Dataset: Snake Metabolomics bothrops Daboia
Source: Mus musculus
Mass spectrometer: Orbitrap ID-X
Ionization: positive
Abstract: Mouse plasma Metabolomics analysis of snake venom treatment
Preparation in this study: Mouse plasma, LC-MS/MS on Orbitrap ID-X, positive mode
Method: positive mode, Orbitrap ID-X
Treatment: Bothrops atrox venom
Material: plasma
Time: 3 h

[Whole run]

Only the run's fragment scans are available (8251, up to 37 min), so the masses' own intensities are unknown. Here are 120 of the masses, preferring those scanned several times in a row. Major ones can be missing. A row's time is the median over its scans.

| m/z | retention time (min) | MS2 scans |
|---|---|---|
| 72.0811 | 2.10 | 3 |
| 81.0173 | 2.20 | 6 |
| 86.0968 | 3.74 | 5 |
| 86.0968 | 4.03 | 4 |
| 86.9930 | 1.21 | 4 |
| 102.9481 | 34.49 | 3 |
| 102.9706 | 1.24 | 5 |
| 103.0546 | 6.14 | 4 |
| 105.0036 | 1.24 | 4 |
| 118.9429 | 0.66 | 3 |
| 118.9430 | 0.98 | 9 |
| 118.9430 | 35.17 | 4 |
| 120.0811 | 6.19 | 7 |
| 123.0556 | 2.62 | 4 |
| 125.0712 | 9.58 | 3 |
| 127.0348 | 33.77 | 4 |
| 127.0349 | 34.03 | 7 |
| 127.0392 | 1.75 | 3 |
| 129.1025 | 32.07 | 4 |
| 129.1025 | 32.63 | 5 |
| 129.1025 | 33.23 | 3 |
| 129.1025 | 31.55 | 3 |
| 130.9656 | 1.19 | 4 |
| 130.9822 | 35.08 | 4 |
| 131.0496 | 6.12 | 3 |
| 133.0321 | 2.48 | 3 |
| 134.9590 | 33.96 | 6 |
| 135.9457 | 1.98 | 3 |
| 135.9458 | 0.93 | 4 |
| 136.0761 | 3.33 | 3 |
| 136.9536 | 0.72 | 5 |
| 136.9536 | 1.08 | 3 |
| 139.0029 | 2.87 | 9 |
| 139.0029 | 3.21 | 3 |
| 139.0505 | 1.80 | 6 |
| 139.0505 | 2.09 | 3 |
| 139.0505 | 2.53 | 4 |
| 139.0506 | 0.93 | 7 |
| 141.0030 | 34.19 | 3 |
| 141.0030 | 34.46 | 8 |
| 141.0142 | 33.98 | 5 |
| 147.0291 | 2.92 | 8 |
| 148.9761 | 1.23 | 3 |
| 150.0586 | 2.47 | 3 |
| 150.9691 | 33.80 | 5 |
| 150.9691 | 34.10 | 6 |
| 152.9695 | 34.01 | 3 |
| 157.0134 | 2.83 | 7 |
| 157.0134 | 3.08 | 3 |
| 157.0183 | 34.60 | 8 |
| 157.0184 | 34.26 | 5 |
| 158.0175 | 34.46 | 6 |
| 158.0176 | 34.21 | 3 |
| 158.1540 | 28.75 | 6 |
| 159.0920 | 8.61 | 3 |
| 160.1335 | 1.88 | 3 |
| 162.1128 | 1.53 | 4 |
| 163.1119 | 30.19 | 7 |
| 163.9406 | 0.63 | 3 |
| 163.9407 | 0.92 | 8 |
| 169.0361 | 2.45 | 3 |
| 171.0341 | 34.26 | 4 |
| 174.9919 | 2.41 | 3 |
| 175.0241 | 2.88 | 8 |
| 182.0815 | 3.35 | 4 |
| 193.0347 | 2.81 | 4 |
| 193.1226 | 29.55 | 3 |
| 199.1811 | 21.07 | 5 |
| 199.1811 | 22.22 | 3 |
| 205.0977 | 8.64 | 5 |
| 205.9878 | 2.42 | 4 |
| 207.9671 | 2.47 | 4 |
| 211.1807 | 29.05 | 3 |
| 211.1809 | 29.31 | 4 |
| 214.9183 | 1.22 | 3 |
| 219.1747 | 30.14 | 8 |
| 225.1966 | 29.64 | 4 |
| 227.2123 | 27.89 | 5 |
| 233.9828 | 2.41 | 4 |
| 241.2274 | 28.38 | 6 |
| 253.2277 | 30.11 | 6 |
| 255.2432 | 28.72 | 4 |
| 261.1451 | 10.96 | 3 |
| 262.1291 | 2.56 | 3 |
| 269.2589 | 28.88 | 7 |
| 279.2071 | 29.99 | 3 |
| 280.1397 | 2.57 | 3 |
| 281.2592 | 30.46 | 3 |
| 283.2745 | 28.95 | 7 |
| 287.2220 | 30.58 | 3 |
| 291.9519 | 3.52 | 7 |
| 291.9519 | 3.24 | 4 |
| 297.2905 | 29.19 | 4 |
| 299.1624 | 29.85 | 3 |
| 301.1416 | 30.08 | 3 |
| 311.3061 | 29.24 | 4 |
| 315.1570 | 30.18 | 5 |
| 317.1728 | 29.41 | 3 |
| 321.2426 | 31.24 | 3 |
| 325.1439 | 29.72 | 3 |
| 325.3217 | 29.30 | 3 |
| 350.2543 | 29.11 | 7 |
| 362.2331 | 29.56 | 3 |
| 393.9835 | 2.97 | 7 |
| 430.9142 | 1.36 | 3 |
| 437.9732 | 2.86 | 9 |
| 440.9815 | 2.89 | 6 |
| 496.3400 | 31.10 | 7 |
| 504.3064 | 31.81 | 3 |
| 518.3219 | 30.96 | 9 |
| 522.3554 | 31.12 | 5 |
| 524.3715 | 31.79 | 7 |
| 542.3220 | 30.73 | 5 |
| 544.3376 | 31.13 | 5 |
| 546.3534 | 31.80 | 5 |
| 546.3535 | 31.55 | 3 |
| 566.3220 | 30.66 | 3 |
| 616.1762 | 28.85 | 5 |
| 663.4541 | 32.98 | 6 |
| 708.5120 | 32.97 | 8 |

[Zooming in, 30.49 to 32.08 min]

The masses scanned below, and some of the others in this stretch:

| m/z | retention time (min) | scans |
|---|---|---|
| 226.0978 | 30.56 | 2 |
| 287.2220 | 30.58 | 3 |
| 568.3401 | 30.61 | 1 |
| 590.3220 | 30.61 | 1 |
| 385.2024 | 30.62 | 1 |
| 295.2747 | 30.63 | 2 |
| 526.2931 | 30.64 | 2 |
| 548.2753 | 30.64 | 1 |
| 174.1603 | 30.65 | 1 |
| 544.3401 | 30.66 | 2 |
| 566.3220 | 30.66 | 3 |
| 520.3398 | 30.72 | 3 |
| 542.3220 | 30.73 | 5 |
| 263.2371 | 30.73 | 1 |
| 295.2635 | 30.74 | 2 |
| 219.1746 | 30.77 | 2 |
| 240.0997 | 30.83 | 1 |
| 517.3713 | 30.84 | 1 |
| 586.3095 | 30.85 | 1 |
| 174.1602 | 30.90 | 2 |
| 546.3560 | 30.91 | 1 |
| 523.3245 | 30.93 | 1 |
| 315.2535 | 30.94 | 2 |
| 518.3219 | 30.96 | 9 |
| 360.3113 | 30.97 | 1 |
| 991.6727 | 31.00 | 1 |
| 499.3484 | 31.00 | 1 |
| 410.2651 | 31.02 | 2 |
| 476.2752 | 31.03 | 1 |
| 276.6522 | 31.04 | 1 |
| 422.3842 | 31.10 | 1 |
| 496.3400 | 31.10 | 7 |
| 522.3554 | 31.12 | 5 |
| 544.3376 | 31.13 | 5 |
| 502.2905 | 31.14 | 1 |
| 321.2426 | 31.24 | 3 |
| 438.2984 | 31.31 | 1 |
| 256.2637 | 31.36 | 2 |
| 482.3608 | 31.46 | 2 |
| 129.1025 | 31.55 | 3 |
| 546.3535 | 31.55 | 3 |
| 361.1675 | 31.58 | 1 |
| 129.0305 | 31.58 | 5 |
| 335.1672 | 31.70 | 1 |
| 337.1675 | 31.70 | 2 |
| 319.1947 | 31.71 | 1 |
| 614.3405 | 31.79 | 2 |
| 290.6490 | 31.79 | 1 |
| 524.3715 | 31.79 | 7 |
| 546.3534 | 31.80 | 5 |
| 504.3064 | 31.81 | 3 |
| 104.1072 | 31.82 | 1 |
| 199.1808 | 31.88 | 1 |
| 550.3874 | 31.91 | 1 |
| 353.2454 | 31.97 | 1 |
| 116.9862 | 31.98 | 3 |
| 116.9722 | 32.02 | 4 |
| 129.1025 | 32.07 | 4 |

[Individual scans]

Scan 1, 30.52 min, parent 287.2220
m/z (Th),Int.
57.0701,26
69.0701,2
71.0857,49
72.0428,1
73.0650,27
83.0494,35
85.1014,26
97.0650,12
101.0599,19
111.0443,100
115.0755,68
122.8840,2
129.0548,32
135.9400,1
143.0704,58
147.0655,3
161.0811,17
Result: Ion C16H31O4+, likely [M+H]+ of C16H30O4; structure open.
Peaks:
161.0811: C7H13O4+
143.0704: C7H11O3+
129.0548: C6H9O3+
115.0755: C6H11O2+
111.0443: C6H7O2+
101.0599: C5H9O2+
97.0650: C6H9O+
85.1014: C6H13+
83.0494: C5H7O+
73.0650: C4H9O+
71.0857: C5H11+
57.0701: C4H9+
Structure candidates for C16H30O4 [M+H]+, most likely first:
33% 1-O-methyl 6-O-nonyl hexanedioate, CCCCCCCCCOC(=O)CCCCC(=O)OC
18% 7-nonoxy-7-oxoheptanoic acid, CCCCCCCCCOC(=O)CCCCCC(=O)O
49% something else

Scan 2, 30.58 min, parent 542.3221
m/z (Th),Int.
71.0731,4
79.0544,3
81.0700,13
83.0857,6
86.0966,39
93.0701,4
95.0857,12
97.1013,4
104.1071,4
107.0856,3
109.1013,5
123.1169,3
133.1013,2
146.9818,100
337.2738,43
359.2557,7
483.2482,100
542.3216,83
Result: Ion C26H50NNaO7P+, likely [M+Na]+ of C26H50NO7P; structure open.
Peaks:
542.3216: C26H50NNaO7P+ (precursor)
483.2482: C23H41NaO7P+
359.2557: C21H36NaO3+
337.2738: C21H37O3+
146.9818: C2H5NaO4P+
109.1013: C8H13+
95.0857: C7H11+
86.0966: C5H12N+
83.0857: C6H11+
81.0700: C6H9+

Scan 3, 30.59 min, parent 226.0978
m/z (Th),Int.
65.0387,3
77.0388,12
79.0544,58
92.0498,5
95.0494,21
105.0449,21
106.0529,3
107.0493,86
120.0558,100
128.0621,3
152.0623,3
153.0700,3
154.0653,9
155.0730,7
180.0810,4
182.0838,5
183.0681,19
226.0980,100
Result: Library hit: Drometrizole; C13H11N3O; [M+H]+; Cc1ccc(O)c(-n2nc3ccccc3n2)c1.
Peaks:
226.0980: C13H12N3O+ (precursor)
183.0681: C12H9NO+•
154.0653: C11H8N+
153.0700: C12H9+
120.0558: C6H6N3+
107.0493: C7H7O+
105.0449: C6H5N2+
95.0494: C6H7O+
92.0498: C6H6N+
79.0544: C6H7+
77.0388: C6H5+ phenyl
65.0387: C5H5+

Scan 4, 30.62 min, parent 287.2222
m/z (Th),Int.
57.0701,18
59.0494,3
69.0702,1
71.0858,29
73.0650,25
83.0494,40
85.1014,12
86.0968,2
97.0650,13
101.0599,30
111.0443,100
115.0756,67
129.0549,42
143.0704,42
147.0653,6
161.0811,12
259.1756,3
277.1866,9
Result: Ion C16H31O4+, likely [M+H]+ of C16H30O4; structure open.
Peaks:
161.0811: C7H13O4+
147.0653: C6H11O4+
143.0704: C7H11O3+
129.0549: C6H9O3+
115.0756: C6H11O2+
111.0443: C6H7O2+
101.0599: C5H9O2+
97.0650: C6H9O+
85.1014: C6H13+
83.0494: C5H7O+
73.0650: C4H9O+
71.0858: C5H11+
57.0701: C4H9+
Structure candidates for C16H30O4 [M+H]+, most likely first:
33% 1-O-methyl 6-O-nonyl hexanedioate, CCCCCCCCCOC(=O)CCCCC(=O)OC
18% 7-nonoxy-7-oxoheptanoic acid, CCCCCCCCCOC(=O)CCCCCC(=O)O
49% something else

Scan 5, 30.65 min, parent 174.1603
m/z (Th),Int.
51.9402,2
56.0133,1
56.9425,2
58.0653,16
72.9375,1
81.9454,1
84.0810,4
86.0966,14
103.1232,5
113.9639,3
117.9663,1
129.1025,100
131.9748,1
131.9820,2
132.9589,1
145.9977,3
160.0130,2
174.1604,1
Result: Ion formula C8H20N3O+; adduct and structure open.
Peaks:
174.1604: C8H20N3O+ (precursor)
129.1025: C6H13N2O+
103.1232: C5H15N2+
86.0966: C5H12N+
58.0653: C3H8N+

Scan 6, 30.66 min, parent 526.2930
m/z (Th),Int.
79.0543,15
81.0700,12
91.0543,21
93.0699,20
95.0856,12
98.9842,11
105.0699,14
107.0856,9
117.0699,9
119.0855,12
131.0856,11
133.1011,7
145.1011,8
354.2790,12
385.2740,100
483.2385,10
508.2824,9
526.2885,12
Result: Lipid: LPE 22:6 (C27H44NO7P, [M+H]+).
Peaks:
526.2885: C27H45NO7P+ (precursor)
508.2824: C27H43NO6P+
483.2385: C24H38NO7P+•
385.2740: C25H37O3+
145.1011: C11H13+
133.1011: C10H13+
131.0856: C10H11+
119.0855: C9H11+
117.0699: C9H9+
107.0856: C8H11+
105.0699: C8H9+
98.9842: H4O4P+
95.0856: C7H11+
93.0699: C7H9+
91.0543: C7H7+
81.0700: C6H9+
79.0543: C6H7+

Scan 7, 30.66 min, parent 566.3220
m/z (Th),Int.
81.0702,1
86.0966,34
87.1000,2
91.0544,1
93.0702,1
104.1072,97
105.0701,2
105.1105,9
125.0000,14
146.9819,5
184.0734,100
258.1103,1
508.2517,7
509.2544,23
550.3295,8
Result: Ion formula C28H50NNaO7P+; adduct and structure open.
Peaks:
509.2544: C24H41NNaO7P+•
146.9819: C2H5NaO4P+
104.1072: C5H14NO+
86.0966: C5H12N+

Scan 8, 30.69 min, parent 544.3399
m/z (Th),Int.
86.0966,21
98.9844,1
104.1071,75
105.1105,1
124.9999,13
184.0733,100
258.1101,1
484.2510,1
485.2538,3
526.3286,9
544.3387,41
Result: Level 3: LPC 20:4 | C28H50NO7P | [M+H]+.
Peaks:
544.3387: C28H51NO7P+ (precursor)
526.3286: C28H49NO6P+
184.0733: C5H15NO4P+
124.9999: C2H6O4P+
104.1071: C5H14NO+
86.0966: C5H12N+

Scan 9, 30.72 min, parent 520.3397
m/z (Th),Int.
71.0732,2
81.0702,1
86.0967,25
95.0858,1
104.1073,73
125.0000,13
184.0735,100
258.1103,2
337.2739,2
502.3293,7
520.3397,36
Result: Appears at about the same time as scan 2, and together they fit one molecule, C26H50NO7P, as [M+Na]+ there and [M+H]+ here. [M+H]+ of LPC 18:2, C26H50NO7P (rule-based lipid annotation).
Peaks:
520.3397: C26H51NO7P+ (precursor)
502.3293: C26H49NO6P+
184.0735: C5H15NO4P+
125.0000: C2H6O4P+
104.1073: C5H14NO+
86.0967: C5H12N+

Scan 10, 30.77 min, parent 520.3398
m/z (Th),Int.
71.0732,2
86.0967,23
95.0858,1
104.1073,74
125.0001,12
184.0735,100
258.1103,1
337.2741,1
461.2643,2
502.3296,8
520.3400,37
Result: Appears at about the same time as scan 2, and together they fit one molecule, C26H50NO7P, as [M+Na]+ there and [M+H]+ here. lysophosphatidylcholine; LPC 18:2; C26H50NO7P; [M+H]+.
Peaks:
520.3400: C26H51NO7P+ (precursor)
502.3296: C26H49NO6P+
184.0735: C5H15NO4P+
125.0001: C2H6O4P+
104.1073: C5H14NO+
86.0967: C5H12N+

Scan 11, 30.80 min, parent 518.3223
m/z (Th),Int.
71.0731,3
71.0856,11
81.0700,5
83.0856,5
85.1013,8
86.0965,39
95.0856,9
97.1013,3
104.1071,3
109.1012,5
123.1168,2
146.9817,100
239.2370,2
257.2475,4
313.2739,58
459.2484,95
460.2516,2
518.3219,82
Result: Ion formula C24H50NNaO7P+; adduct and structure open.
Peaks:
518.3219: C24H50NNaO7P+ (precursor)
459.2484: C21H41NaO7P+
313.2739: C19H37O3+
257.2475: C16H33O2+
146.9817: C2H5NaO4P+
109.1012: C8H13+
95.0856: C7H11+
86.0965: C5H12N+
85.1013: C6H13+
83.0856: C6H11+
81.0700: C6H9+
71.0856: C5H11+

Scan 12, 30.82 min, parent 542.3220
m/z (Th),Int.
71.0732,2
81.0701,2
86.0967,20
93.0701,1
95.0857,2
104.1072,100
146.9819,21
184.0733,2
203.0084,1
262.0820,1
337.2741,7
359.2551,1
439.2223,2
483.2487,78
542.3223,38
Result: Appears at about the same time as scan 9, and the two masses fit one molecule, C26H50NO7P, as [M+H]+ there and [M+Na]+ here. That would make the ion C26H50NNaO7P+.
Peaks:
542.3223: C26H50NNaO7P+ (precursor)
483.2487: C23H41NaO7P+
337.2741: C21H37O3+
146.9819: C2H5NaO4P+
104.1072: C5H14NO+
86.0967: C5H12N+

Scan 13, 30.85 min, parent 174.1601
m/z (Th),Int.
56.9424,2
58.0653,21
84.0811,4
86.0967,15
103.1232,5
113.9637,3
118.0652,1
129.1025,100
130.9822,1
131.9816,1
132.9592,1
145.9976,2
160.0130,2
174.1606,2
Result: Ion formula C8H20N3O+; adduct and structure open.
Peaks:
174.1606: C8H20N3O+ (precursor)
129.1025: C6H13N2O+
103.1232: C5H15N2+
86.0967: C5H12N+
84.0811: C5H10N+
58.0653: C3H8N+

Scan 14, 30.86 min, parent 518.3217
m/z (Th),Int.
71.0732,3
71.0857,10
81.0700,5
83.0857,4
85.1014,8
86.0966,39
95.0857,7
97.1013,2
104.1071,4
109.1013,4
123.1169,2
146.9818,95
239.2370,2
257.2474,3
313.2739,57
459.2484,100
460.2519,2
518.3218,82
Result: Ion formula C24H50NNaO7P+; adduct and structure open. Class: Glycerophospholipids.
Peaks:
518.3218: C24H50NNaO7P+ (precursor)
459.2484: C21H41NaO7P+
313.2739: C19H37O3+
146.9818: C2H5NaO4P+
109.1013: C8H13+
95.0857: C7H11+
86.0966: C5H12N+
85.1014: C6H13+
81.0700: C6H9+
71.0857: C5H11+

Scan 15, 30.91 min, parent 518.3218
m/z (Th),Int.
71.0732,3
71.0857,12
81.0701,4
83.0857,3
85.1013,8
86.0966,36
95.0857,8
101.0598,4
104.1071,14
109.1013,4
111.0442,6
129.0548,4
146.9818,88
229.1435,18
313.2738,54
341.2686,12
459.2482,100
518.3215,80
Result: C24H50NO7P, [M+Na]+: LPC 16:0 or an isomer (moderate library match).
Peaks:
518.3215: C24H50NNaO7P+ (precursor)
459.2482: C21H41NaO7P+
313.2738: C19H37O3+
146.9818: C2H5NaO4P+
109.1013: C8H13+
104.1071: C5H14NO+
95.0857: C7H11+
86.0966: C5H12N+
85.1013: C6H13+
83.0857: C6H11+
81.0701: C6H9+
71.0857: C5H11+

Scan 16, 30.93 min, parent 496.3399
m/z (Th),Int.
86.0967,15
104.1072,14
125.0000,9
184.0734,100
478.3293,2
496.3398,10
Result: LPC 16:0, C24H50NO7P, [M+H]+; lysophosphatidylcholine by its class-specific fragments. The spectrum gives chain length, not branching or attachment site.
Peaks:
496.3398: C24H51NO7P+ (precursor)
184.0734: C5H15NO4P+
125.0000: C2H6O4P+
104.1072: C5H14NO+
86.0967: C5H12N+

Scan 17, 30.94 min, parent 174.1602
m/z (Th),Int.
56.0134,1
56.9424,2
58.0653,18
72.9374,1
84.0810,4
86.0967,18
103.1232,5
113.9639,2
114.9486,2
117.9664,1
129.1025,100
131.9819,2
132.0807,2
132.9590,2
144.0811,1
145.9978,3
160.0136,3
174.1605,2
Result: Ion formula C8H20N3O+; adduct and structure open.
Peaks:
174.1605: C8H20N3O+ (precursor)
129.1025: C6H13N2O+
103.1232: C5H15N2+
86.0967: C5H12N+
58.0653: C3H8N+

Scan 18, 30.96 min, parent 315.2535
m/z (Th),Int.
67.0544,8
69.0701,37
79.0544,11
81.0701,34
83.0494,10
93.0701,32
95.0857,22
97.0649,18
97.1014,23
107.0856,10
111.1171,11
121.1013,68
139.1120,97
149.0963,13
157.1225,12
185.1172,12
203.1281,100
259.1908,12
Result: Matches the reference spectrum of Dibutyl sebacate. Formula C18H34O4, ion [M+H]+, structure CCCCOC(=O)CCCCCCCCC(=O)OCCCC.
Peaks:
259.1908: C14H27O4+
203.1281: C10H19O4+
185.1172: C10H17O3+
157.1225: C9H17O2+
149.0963: C10H13O+
139.1120: C9H15O+
121.1013: C9H13+
111.1171: C8H15+
107.0856: C8H11+
97.1014: C7H13+
97.0649: C6H9O+
95.0857: C7H11+
93.0701: C7H9+
83.0494: C5H7O+
81.0701: C6H9+
79.0544: C6H7+
69.0701: C5H9+
67.0544: C5H7+

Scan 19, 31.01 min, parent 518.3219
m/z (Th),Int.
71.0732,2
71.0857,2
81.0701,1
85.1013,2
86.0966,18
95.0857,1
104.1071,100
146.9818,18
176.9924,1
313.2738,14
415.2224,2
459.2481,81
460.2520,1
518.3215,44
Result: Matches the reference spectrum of LPC 16:0: C24H50NO7P, ion [M+Na]+.
Peaks:
518.3215: C24H50NNaO7P+ (precursor)
459.2481: C21H41NaO7P+
415.2224: C19H37NaO6P+
313.2738: C19H37O3+
176.9924: C3H7NaO5P+
146.9818: C2H5NaO4P+
104.1071: C5H14NO+
95.0857: C7H11+
86.0966: C5H12N+
85.1013: C6H13+
81.0701: C6H9+

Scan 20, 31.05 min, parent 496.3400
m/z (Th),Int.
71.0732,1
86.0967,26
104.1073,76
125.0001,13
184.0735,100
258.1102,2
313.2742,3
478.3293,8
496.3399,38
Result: lysophosphatidylcholine; LPC 16:0; C24H50NO7P; [M+H]+.
Peaks:
496.3399: C24H51NO7P+ (precursor)
478.3293: C24H49NO6P+
184.0735: C5H15NO4P+
125.0001: C2H6O4P+
104.1073: C5H14NO+
86.0967: C5H12N+

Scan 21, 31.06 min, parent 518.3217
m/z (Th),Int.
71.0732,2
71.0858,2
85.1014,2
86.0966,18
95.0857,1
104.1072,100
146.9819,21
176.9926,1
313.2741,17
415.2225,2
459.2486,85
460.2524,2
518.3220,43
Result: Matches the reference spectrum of LPC 16:0: C24H50NO7P, ion [M+Na]+.
Peaks:
518.3220: C24H50NNaO7P+ (precursor)
459.2486: C21H41NaO7P+
415.2225: C19H37NaO6P+
313.2741: C19H37O3+
176.9926: C3H7NaO5P+
146.9819: C2H5NaO4P+
104.1072: C5H14NO+
95.0857: C7H11+
86.0966: C5H12N+
85.1014: C6H13+

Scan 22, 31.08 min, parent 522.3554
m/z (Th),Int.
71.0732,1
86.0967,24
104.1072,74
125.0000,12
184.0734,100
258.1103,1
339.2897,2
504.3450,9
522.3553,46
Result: lysophosphatidylcholine; LPC 18:1; C26H52NO7P; [M+H]+.
Peaks:
522.3553: C26H53NO7P+ (precursor)
504.3450: C26H51NO6P+
184.0734: C5H15NO4P+
125.0000: C2H6O4P+
104.1072: C5H14NO+
86.0967: C5H12N+

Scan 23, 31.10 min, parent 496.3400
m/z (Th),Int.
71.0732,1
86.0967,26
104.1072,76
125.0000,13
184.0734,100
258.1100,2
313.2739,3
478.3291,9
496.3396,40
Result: LPC 16:0, C24H50NO7P, [M+H]+; lysophosphatidylcholine by its class-specific fragments.
Peaks:
496.3396: C24H51NO7P+ (precursor)
478.3291: C24H49NO6P+
184.0734: C5H15NO4P+
125.0000: C2H6O4P+
104.1072: C5H14NO+
86.0967: C5H12N+

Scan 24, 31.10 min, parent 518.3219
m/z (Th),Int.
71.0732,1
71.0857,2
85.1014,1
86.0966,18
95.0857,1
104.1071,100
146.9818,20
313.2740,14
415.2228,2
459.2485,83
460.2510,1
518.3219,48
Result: Lipid LPC 16:0 (C24H50NO7P, [M+Na]+), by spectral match.
Peaks:
518.3219: C24H50NNaO7P+ (precursor)
459.2485: C21H41NaO7P+
415.2228: C19H37NaO6P+
313.2740: C19H37O3+
146.9818: C2H5NaO4P+
104.1071: C5H14NO+
95.0857: C7H11+
86.0966: C5H12N+
85.1014: C6H13+

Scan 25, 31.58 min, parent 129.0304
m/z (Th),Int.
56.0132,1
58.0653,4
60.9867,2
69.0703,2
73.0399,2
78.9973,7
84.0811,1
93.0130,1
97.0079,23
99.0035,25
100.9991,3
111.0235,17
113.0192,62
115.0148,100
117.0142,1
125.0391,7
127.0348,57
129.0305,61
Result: Reads as magnesium adduct ion (MgC6H5N2+).

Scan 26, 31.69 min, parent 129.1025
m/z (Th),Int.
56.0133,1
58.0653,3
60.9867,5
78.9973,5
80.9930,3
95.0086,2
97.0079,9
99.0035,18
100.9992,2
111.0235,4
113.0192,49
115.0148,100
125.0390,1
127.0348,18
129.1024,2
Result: Ion formula C6H13N2O+; adduct and structure open. May be an in-source fragment. Much of the strong signal is not assigned to this ion.

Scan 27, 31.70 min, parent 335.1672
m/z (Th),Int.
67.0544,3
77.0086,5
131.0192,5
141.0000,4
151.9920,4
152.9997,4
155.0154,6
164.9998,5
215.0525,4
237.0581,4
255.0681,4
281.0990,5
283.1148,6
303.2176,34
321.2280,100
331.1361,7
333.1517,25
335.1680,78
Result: Reads as iron adduct ion (FeC18H31O2+).

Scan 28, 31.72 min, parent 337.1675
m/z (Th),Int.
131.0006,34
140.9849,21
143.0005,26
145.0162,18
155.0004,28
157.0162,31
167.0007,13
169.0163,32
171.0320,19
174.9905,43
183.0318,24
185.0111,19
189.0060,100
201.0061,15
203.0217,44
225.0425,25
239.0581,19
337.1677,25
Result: Reads as metal adduct ion.

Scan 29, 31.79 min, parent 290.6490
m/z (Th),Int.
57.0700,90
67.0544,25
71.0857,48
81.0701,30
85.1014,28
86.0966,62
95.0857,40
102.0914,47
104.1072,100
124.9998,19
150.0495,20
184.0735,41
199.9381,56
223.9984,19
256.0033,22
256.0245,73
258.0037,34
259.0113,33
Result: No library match. Formula: undetermined.

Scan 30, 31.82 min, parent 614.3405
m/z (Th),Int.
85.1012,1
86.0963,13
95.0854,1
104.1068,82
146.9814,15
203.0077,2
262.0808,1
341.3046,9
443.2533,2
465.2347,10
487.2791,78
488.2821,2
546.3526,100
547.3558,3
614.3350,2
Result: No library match. Formula: undetermined.

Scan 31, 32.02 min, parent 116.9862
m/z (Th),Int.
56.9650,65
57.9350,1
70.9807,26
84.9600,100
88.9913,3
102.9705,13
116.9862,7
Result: Reads as inorganic or metal-containing ion.

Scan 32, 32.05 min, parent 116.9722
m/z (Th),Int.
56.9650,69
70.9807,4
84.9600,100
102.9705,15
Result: Reads as inorganic or metal-containing ion.

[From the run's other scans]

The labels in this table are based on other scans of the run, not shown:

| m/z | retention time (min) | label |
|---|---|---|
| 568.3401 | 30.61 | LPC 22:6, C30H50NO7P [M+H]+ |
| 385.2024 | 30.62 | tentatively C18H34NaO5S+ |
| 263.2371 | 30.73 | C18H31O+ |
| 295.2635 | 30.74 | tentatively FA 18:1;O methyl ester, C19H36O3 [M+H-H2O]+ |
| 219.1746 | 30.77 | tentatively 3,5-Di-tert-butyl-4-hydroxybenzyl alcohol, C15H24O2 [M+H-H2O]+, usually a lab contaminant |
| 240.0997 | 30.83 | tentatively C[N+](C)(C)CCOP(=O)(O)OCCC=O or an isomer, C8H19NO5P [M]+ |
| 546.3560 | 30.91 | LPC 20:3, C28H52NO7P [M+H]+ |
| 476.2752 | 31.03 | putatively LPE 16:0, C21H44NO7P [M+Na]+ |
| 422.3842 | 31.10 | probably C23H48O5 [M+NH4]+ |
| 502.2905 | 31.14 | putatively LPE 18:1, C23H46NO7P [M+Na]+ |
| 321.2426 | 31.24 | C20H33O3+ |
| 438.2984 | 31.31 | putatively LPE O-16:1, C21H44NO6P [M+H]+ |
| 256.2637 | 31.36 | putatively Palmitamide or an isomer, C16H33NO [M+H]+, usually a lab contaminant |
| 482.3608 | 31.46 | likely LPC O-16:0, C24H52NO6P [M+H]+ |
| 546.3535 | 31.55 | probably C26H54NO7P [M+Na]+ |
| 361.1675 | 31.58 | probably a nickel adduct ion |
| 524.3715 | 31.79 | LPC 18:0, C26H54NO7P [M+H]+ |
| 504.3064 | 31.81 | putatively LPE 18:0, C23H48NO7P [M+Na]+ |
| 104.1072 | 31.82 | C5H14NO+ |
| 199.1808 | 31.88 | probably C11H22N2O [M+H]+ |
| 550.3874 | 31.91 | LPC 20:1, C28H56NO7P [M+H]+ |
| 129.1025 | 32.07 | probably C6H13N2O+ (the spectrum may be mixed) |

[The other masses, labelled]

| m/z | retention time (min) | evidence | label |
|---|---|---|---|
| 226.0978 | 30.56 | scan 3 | putatively Drometrizole, C13H11N3O [M+H]+, usually a lab contaminant |
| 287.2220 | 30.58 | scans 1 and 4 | probably C16H30O4 [M+H]+ |
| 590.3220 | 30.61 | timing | probably [M+Na]+ of the molecule that gives 568.3401 (LPC 22:6) |
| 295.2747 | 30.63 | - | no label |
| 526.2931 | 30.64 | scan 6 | LPE 22:6, C27H44NO7P [M+H]+ |
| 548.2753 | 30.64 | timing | probably [M+Na]+ of the molecule that gives 526.2931 (LPE 22:6) |
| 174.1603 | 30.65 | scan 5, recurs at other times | C8H20N3O+ (perhaps background, or a peak's tail) |
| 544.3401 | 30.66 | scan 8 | LPC 20:4, C28H50NO7P [M+H]+ |
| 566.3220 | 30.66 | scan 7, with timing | probably [M+Na]+ of the molecule that gives 544.3401 (LPC 20:4) |
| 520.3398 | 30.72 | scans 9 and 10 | LPC 18:2, C26H50NO7P [M+H]+ |
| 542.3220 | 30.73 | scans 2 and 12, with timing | probably [M+Na]+ of the molecule that gives 520.3398 (LPC 18:2) |
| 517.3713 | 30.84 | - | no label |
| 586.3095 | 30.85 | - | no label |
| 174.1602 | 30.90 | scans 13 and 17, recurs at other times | C8H20N3O+ (perhaps background, or a peak's tail) |
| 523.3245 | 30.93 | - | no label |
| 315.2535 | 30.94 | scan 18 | putatively Dibutyl sebacate, C18H34O4 [M+H]+, usually a lab contaminant |
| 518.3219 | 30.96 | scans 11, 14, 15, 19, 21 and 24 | putatively LPC 16:0, C24H50NO7P [M+Na]+ |
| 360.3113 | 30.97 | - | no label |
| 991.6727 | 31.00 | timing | probably [2M+H]+ of the molecule that gives 518.3219 (putatively LPC 16:0) |
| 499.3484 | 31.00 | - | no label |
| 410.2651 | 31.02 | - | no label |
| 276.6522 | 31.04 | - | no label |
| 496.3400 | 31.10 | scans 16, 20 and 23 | LPC 16:0, C24H50NO7P [M+H]+ |
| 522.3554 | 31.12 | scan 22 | LPC 18:1, C26H52NO7P [M+H]+ |
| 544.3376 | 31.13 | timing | probably [M+Na]+ of the molecule that gives 522.3554 (LPC 18:1) |
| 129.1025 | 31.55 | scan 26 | probably C6H13N2O+ (the spectrum may be mixed) |
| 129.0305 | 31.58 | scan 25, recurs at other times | probably a magnesium adduct ion (perhaps background, or a peak's tail) |
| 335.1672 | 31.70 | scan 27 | probably an iron adduct ion |
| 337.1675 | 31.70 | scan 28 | probably a metal adduct ion |
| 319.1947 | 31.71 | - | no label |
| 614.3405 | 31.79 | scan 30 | no label |
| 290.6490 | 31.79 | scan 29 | no label |
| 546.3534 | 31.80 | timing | probably [M+Na]+ of the molecule that gives 524.3715 (LPC 18:0) |
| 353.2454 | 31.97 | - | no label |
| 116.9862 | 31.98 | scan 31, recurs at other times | probably an inorganic or metal-containing ion (perhaps background, or a peak's tail) |
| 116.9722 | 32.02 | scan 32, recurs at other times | probably an inorganic or metal-containing ion (perhaps background, or a peak's tail) |

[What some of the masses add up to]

- At 30.61 min, 2 masses probably come from one molecule, LPC 22:6 (C30H50NO7P): 568.3401 [M+H]+ and 590.3220 [M+Na]+.
- At 30.64 min, 2 masses probably come from one molecule, LPE 22:6 (C27H44NO7P): 526.2931 [M+H]+ and 548.2753 [M+Na]+.
- At 30.66 min, 2 masses probably come from one molecule, LPC 20:4 (C28H50NO7P): 544.3401 [M+H]+ and 566.3220 [M+Na]+.
- At 30.72 min, 2 masses probably come from one molecule, LPC 18:2 (C26H50NO7P): 520.3398 [M+H]+ and 542.3220 [M+Na]+.
- At 30.96 min, 2 masses probably come from one molecule, putatively LPC 16:0 (C24H50NO7P): 518.3219 [M+Na]+ and 991.6727 [2M+H]+.
- At 31.12 min, 2 masses probably come from one molecule, LPC 18:1 (C26H52NO7P): 522.3554 [M+H]+ and 544.3376 [M+Na]+.
- At 31.79 min, 2 masses probably come from one molecule, LPC 18:0 (C26H54NO7P): 524.3715 [M+H]+ and 546.3534 [M+Na]+.